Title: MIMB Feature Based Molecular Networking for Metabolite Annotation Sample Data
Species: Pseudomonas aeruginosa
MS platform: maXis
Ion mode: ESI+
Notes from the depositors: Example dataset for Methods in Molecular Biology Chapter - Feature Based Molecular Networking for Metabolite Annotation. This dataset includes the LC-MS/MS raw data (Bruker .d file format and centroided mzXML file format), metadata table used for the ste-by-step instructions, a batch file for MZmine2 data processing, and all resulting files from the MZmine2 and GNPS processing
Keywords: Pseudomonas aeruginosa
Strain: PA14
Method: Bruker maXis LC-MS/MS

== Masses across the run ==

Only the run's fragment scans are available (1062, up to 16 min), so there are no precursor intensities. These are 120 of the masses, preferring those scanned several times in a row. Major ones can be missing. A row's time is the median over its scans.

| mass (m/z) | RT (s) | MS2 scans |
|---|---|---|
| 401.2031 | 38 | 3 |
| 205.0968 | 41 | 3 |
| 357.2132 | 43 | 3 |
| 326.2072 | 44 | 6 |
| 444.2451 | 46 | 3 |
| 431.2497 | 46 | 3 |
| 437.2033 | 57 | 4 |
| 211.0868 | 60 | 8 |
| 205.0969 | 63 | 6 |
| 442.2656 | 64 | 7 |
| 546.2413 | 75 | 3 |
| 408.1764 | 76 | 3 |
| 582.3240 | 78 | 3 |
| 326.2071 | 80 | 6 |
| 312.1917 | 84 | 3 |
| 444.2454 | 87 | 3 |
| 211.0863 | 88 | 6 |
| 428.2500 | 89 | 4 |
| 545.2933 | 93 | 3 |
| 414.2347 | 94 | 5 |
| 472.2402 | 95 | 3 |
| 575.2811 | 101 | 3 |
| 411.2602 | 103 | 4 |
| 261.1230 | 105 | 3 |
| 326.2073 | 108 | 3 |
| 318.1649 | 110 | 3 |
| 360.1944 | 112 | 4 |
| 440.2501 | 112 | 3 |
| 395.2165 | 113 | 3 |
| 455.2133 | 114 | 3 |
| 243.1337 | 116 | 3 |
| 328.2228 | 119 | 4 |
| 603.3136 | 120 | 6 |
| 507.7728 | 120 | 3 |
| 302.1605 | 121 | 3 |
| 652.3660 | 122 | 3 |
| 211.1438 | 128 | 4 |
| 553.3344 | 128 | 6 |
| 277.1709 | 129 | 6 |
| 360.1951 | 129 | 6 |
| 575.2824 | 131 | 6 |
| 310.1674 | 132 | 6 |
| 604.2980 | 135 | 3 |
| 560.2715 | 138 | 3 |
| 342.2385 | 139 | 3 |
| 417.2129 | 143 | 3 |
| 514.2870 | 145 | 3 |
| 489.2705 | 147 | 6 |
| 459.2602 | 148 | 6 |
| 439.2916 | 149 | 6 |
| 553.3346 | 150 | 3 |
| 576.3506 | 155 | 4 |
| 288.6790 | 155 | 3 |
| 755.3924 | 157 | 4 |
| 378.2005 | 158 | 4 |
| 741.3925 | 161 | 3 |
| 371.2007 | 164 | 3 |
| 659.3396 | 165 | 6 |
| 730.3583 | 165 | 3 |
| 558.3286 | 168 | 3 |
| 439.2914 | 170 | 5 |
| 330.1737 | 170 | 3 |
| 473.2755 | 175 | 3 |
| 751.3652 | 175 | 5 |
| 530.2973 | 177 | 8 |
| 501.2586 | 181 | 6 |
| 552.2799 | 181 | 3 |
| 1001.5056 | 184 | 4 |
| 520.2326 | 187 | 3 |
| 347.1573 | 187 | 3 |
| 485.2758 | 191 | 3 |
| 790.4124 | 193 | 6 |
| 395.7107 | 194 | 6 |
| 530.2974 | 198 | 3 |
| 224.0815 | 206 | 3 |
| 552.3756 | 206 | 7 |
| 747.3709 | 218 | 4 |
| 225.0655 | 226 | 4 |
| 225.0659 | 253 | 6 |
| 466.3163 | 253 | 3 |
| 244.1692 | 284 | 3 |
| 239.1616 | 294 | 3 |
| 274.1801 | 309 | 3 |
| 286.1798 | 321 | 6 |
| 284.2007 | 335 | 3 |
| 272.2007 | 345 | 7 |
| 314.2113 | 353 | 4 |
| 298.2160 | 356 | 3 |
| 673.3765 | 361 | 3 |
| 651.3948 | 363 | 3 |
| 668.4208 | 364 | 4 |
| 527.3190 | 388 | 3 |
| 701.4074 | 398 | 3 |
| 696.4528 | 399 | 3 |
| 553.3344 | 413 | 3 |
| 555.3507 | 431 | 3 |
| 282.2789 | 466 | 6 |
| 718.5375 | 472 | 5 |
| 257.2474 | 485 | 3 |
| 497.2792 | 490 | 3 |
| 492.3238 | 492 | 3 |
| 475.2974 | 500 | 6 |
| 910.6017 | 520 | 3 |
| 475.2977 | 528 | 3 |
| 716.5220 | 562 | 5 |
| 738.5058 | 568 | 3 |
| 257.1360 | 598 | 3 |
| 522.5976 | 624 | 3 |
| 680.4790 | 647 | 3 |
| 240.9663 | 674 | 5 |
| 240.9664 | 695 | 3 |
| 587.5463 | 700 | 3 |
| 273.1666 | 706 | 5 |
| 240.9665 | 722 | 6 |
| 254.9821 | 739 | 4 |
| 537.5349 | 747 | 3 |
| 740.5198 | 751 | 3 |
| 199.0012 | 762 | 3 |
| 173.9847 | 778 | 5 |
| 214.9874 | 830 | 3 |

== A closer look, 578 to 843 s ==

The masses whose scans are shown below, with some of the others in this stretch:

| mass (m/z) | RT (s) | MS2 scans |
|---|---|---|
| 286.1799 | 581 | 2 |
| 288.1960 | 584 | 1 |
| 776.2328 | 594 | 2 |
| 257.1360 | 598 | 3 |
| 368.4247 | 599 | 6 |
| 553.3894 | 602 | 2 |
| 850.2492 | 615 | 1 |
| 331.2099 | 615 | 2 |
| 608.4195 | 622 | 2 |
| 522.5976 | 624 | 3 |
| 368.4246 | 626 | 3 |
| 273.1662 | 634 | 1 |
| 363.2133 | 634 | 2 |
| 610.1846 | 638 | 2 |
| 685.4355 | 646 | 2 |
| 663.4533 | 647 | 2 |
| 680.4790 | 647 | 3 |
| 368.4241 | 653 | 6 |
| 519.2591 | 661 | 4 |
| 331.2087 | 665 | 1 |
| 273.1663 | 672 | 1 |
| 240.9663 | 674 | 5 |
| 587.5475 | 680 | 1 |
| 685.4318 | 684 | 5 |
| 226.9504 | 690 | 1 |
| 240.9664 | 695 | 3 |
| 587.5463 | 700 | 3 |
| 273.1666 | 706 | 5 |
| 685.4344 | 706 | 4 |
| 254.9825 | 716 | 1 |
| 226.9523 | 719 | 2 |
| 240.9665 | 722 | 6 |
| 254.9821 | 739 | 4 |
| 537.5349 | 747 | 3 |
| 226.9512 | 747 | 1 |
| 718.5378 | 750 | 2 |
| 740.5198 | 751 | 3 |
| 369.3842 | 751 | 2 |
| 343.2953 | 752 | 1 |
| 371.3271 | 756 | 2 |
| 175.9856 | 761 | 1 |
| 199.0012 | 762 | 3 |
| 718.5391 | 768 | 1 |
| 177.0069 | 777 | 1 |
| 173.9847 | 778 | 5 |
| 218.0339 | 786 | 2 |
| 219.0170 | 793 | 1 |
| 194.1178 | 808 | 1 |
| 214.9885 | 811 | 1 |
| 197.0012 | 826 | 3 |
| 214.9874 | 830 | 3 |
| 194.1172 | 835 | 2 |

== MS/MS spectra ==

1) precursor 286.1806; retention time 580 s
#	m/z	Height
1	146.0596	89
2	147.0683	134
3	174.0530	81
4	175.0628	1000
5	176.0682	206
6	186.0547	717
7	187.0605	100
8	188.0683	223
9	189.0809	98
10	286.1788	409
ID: C18H24NO2+; most likely C18H23NO2 as [M+H]+. No structure assigned. A better scan would help confirm this.
Assigned peaks:
146.0596 C9H8NO+
147.0683 C9H9NO+•
175.0628 C10H9NO2+•
186.0547 C11H8NO2+
286.1788 C18H24NO2+ precursor
Possible structures for C18H23NO2 [M+H]+ (probability):
1-hydroxy-2-(non-1-en-1-yl)quinolin-4-one, CCCCCCCC=Cc1cc(=O)c2ccccc2n1O, p=0.17
other, p=0.83

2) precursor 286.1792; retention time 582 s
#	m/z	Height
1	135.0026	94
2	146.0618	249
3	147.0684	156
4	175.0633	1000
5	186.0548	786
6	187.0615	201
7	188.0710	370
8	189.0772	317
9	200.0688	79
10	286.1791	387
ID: C18H24NO2+; most likely C18H23NO2 as [M+H]+. No structure assigned. Class: Quinolines and derivatives.
Assigned peaks:
147.0684 C9H9NO+•
175.0633 C10H9NO2+•
186.0548 C11H8NO2+
188.0710 C11H10NO2+ loss of C7H14
286.1791 C18H24NO2+ precursor
Possible structures for C18H23NO2 [M+H]+ (probability):
1-hydroxy-2-(non-1-en-1-yl)quinolin-4-one, CCCCCCCC=Cc1cc(=O)c2ccccc2n1O, p=0.38
other, p=0.62

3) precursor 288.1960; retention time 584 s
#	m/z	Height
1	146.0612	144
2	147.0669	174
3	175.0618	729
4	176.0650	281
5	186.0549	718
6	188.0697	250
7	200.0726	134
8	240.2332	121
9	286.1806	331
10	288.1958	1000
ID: Composition C18H26NO2+; not identified further. A better scan would help confirm this.

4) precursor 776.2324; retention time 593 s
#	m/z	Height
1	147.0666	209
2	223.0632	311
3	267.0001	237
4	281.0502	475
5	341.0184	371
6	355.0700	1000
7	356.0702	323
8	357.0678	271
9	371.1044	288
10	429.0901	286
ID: Fragments with one fitting formula: 147.0666 C7H7N4+.

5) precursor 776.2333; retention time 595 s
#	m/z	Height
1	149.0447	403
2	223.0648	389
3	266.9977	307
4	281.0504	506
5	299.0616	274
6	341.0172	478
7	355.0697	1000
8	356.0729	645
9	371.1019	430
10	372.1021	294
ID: Fragments with one fitting formula: 149.0447 C5H9O5+.

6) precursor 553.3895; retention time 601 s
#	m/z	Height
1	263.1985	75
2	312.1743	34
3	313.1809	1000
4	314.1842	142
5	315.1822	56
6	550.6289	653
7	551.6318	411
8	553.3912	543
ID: Tentative composition C30H58NaO5S+.

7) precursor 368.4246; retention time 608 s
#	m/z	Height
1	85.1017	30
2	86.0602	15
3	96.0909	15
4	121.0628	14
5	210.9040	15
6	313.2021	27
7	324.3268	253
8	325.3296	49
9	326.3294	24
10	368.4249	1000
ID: Tentative composition C25H54N+.

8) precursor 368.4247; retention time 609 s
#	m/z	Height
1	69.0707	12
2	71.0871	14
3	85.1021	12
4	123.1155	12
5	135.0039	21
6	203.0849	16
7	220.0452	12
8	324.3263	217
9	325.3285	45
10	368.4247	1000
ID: Tentative composition C25H54N+.

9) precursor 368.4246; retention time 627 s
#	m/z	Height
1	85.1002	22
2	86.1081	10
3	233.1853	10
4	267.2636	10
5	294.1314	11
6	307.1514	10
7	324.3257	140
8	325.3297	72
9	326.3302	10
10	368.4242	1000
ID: Tentative composition C25H54N+.

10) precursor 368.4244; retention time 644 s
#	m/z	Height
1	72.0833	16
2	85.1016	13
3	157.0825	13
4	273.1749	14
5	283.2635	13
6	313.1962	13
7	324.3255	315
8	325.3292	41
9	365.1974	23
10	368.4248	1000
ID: Tentative composition C25H54N+.

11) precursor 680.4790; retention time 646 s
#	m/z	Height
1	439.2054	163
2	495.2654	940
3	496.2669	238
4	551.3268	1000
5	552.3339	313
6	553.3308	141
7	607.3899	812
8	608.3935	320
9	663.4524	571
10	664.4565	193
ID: [M+NH4]+ of C42H63O4P, probably Tris(2,4-di-tert-butylphenyl)phosphate, CC(C)(C)c1ccc(OP(=O)(Oc2ccc(C(C)(C)C)cc2C(C)(C)C)Oc2ccc(C(C)(C)C)cc2C(C)(C)C)c(C(C)(C)C)c1. Class: Organic phosphoric acids and derivatives.
Assigned peaks:
495.2654 C30H40O4P+
551.3268 C34H48O4P+
607.3899 C38H56O4P+ loss of C4H11N
663.4524 C42H64O4P+ loss of NH3
Possible structures for C42H63O4P [M+NH4]+ (probability):
Tris(2,4-di-tert-butylphenyl)phosphate, CC(C)(C)c1ccc(OP(=O)(Oc2ccc(C(C)(C)C)cc2C(C)(C)C)Oc2ccc(C(C)(C)C)cc2C(C)(C)C)c(C(C)(C)C)c1, p=0.80
other, p=0.20

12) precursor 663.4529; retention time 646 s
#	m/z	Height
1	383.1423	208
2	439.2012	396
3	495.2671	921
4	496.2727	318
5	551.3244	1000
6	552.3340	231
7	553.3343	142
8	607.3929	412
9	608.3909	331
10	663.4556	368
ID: Elutes with scan 11, and together they fit one molecule, C42H63O4P, as [M+NH4]+ there and [M+H]+ here. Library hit: Tris(2,4-di-tert-butylphenyl)phosphate; C42H63O4P; [M+H]+; CC(C)(C)c1ccc(OP(=O)(Oc2ccc(C(C)(C)C)cc2C(C)(C)C)Oc2ccc(C(C)(C)C)cc2C(C)(C)C)c(C(C)(C)C)c1. (Organic phosphoric acids and derivatives).
Assigned peaks:
383.1423 C22H24O4P+
495.2671 C30H40O4P+
607.3929 C38H56O4P+ loss of C4H8
663.4556 C42H64O4P+ precursor

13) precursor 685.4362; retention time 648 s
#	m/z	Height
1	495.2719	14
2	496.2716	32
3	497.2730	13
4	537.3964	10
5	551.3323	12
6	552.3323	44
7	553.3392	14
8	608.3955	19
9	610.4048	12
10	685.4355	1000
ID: Tentative composition C42H63NaO4P+. This ion alone may not settle the call.

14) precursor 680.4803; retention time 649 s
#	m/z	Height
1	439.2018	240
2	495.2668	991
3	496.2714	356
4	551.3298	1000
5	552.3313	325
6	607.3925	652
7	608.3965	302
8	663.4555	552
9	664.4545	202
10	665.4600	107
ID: [M+NH4]+ of C42H63O4P, probably Tris(2,4-di-tert-butylphenyl)phosphate, CC(C)(C)c1ccc(OP(=O)(Oc2ccc(C(C)(C)C)cc2C(C)(C)C)Oc2ccc(C(C)(C)C)cc2C(C)(C)C)c(C(C)(C)C)c1. Class: Organic phosphoric acids and derivatives.
Assigned peaks:
439.2018 C26H32O4P+
495.2668 C30H40O4P+
551.3298 C34H48O4P+
607.3925 C38H56O4P+ loss of C4H11N
663.4555 C42H64O4P+ loss of NH3
Possible structures for C42H63O4P [M+NH4]+ (probability):
Tris(2,4-di-tert-butylphenyl)phosphate, CC(C)(C)c1ccc(OP(=O)(Oc2ccc(C(C)(C)C)cc2C(C)(C)C)Oc2ccc(C(C)(C)C)cc2C(C)(C)C)c(C(C)(C)C)c1, p=0.83
other, p=0.17

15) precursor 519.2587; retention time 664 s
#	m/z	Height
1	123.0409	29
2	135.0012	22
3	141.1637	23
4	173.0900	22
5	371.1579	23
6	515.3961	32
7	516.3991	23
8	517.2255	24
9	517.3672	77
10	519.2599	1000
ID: Fragments with one fitting formula: 141.1637 C10H21+.

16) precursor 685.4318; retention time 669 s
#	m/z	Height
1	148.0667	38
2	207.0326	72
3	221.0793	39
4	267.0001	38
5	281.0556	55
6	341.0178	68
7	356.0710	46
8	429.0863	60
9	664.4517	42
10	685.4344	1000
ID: No confident match or formula.

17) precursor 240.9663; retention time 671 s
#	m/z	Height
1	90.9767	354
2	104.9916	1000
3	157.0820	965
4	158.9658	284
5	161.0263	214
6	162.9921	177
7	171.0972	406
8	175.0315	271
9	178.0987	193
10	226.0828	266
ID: No annotation.

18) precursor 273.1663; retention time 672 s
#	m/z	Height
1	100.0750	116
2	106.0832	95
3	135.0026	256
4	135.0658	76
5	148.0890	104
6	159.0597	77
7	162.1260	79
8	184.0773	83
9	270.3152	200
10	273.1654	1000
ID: Not annotated.

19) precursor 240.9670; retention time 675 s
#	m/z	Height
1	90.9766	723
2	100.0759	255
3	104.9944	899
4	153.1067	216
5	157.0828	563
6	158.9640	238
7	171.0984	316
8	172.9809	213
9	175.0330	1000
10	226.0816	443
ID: No confident match or formula.

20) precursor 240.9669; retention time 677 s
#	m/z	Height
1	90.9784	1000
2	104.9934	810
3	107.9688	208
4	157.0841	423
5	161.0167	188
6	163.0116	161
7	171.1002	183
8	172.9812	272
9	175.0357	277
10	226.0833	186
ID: No annotation.

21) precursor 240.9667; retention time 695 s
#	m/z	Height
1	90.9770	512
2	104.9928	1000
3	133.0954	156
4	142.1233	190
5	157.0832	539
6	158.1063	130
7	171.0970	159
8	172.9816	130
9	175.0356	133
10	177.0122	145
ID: Not annotated.

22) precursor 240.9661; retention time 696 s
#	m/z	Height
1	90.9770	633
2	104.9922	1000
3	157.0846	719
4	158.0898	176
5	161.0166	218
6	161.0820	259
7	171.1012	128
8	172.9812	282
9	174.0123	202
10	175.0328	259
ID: No confident match or formula.

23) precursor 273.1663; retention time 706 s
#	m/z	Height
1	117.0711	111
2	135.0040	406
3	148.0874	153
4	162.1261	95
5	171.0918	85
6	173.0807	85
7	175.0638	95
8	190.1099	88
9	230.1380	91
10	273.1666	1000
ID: Unassigned.

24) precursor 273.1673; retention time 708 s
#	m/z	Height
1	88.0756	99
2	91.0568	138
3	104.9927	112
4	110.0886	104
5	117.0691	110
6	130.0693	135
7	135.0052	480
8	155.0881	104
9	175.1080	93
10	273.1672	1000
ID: Fragments with one fitting formula: 88.0756 C4H10NO+.

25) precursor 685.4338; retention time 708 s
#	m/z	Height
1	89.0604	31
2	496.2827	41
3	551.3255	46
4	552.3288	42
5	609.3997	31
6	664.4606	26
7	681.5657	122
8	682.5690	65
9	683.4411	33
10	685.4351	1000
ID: Fragments with one fitting formula: 89.0604 C4H9O2+. Commonly read as 89.0604 (polyethylene glycol unit), though other structures fit.

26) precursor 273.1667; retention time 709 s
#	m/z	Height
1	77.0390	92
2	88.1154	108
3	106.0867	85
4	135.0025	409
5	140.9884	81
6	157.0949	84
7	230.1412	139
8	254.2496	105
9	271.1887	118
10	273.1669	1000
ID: Fragments with one fitting formula: 106.0867 C4H12NO2+, 77.0390 C6H5+.

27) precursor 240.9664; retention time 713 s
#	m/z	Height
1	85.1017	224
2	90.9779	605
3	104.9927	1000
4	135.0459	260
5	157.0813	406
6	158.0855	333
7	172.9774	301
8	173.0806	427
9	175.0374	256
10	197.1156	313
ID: Unknown.

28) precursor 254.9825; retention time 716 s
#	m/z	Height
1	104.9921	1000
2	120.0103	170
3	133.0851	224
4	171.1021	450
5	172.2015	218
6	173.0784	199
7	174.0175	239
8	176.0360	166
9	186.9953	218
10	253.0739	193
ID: No confident match or formula.

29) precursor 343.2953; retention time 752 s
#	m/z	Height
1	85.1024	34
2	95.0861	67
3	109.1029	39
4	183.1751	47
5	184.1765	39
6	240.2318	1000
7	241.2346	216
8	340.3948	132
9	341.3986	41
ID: Composition C19H39N2O3+; not identified further. Class: Carboxylic acids and derivatives. A better scan would help confirm this.
Assigned peaks:
95.0861 C7H11+
183.1751 C12H23O+
240.2318 C15H30NO+

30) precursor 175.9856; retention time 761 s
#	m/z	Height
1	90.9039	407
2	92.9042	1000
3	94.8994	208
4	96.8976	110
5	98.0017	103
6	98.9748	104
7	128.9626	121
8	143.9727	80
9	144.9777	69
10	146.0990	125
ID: Reads as inorganic or metal-containing ion.

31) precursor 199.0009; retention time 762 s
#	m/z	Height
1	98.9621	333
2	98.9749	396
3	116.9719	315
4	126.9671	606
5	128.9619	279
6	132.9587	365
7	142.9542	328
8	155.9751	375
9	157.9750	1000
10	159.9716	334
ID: Reads as inorganic or metal-containing ion. A better scan would help confirm this.

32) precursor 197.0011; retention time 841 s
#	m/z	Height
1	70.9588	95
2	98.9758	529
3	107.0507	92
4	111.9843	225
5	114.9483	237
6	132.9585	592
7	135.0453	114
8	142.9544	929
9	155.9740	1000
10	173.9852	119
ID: Reads as inorganic or metal-containing ion.

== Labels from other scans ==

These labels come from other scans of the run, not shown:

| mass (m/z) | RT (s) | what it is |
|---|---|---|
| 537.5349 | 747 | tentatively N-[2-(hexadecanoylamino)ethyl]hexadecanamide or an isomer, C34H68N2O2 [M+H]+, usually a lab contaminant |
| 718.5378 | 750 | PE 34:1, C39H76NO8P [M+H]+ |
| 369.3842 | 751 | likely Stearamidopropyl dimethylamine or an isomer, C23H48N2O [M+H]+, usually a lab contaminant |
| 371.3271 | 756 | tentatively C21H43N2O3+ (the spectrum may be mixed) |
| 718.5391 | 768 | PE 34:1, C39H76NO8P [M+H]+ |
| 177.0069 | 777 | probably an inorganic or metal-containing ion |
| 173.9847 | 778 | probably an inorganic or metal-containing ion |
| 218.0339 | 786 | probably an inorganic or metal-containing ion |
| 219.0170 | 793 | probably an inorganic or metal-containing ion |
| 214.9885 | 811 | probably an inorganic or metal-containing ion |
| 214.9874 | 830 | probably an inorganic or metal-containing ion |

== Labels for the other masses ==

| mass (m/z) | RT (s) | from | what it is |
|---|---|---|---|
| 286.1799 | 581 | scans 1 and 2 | probably C18H23NO2 [M+H]+ |
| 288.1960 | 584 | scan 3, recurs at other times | probably C18H26NO2+ (perhaps background, or a peak's tail) |
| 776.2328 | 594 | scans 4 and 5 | unknown |
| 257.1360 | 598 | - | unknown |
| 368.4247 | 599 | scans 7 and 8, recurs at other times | tentatively C25H54N+ (perhaps background, or a peak's tail) |
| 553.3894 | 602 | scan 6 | tentatively C30H58NaO5S+ |
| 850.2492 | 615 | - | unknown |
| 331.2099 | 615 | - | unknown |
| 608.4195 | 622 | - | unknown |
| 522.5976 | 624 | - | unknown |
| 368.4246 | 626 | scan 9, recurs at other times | tentatively C25H54N+ (perhaps background, or a peak's tail) |
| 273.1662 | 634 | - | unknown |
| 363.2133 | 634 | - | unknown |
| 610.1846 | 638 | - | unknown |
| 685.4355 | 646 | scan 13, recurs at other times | tentatively C42H63NaO4P+ (perhaps background, or a peak's tail) |
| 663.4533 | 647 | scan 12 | putatively Tris(2,4-di-tert-butylphenyl)phosphate, C42H63O4P [M+H]+, usually a lab contaminant |
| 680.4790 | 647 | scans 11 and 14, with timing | probably [M+NH4]+ of the molecule that gives 663.4533 (putatively Tris(2,4-di-tert-butylphenyl)phosphate), usually a lab contaminant |
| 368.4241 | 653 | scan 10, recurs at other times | tentatively C25H54N+ (perhaps background, or a peak's tail) |
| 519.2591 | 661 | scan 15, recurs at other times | unknown (perhaps background, or a peak's tail) |
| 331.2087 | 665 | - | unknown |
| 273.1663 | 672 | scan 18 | unknown |
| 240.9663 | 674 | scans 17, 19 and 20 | unknown |
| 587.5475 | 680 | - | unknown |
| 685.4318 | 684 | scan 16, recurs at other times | unknown (perhaps background, or a peak's tail) |
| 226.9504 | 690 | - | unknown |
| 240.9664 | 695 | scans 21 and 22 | unknown |
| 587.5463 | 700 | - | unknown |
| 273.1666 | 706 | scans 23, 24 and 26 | unknown |
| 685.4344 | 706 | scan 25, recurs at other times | unknown (perhaps background, or a peak's tail) |
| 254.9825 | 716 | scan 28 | unknown |
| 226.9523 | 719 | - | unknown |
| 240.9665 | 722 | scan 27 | unknown |
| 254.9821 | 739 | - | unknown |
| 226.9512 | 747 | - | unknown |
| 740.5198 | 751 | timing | probably [M+Na]+ of the molecule that gives 718.5378 (PE 34:1) |
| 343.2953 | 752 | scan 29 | probably C19H39N2O3+ |
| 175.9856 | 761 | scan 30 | probably an inorganic or metal-containing ion |
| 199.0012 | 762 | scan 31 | probably an inorganic or metal-containing ion |
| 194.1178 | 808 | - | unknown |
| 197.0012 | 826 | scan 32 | probably an inorganic or metal-containing ion |
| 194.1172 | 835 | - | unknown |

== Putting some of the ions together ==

- At 647 s, 2 masses probably come from one molecule, putatively Tris(2,4-di-tert-butylphenyl)phosphate (C42H63O4P), usually a lab contaminant: 663.4533 [M+H]+ and 680.4790 [M+NH4]+.
- At 750 s, 2 masses probably come from one molecule, PE 34:1 (C39H76NO8P): 718.5378 [M+H]+ and 740.5198 [M+Na]+.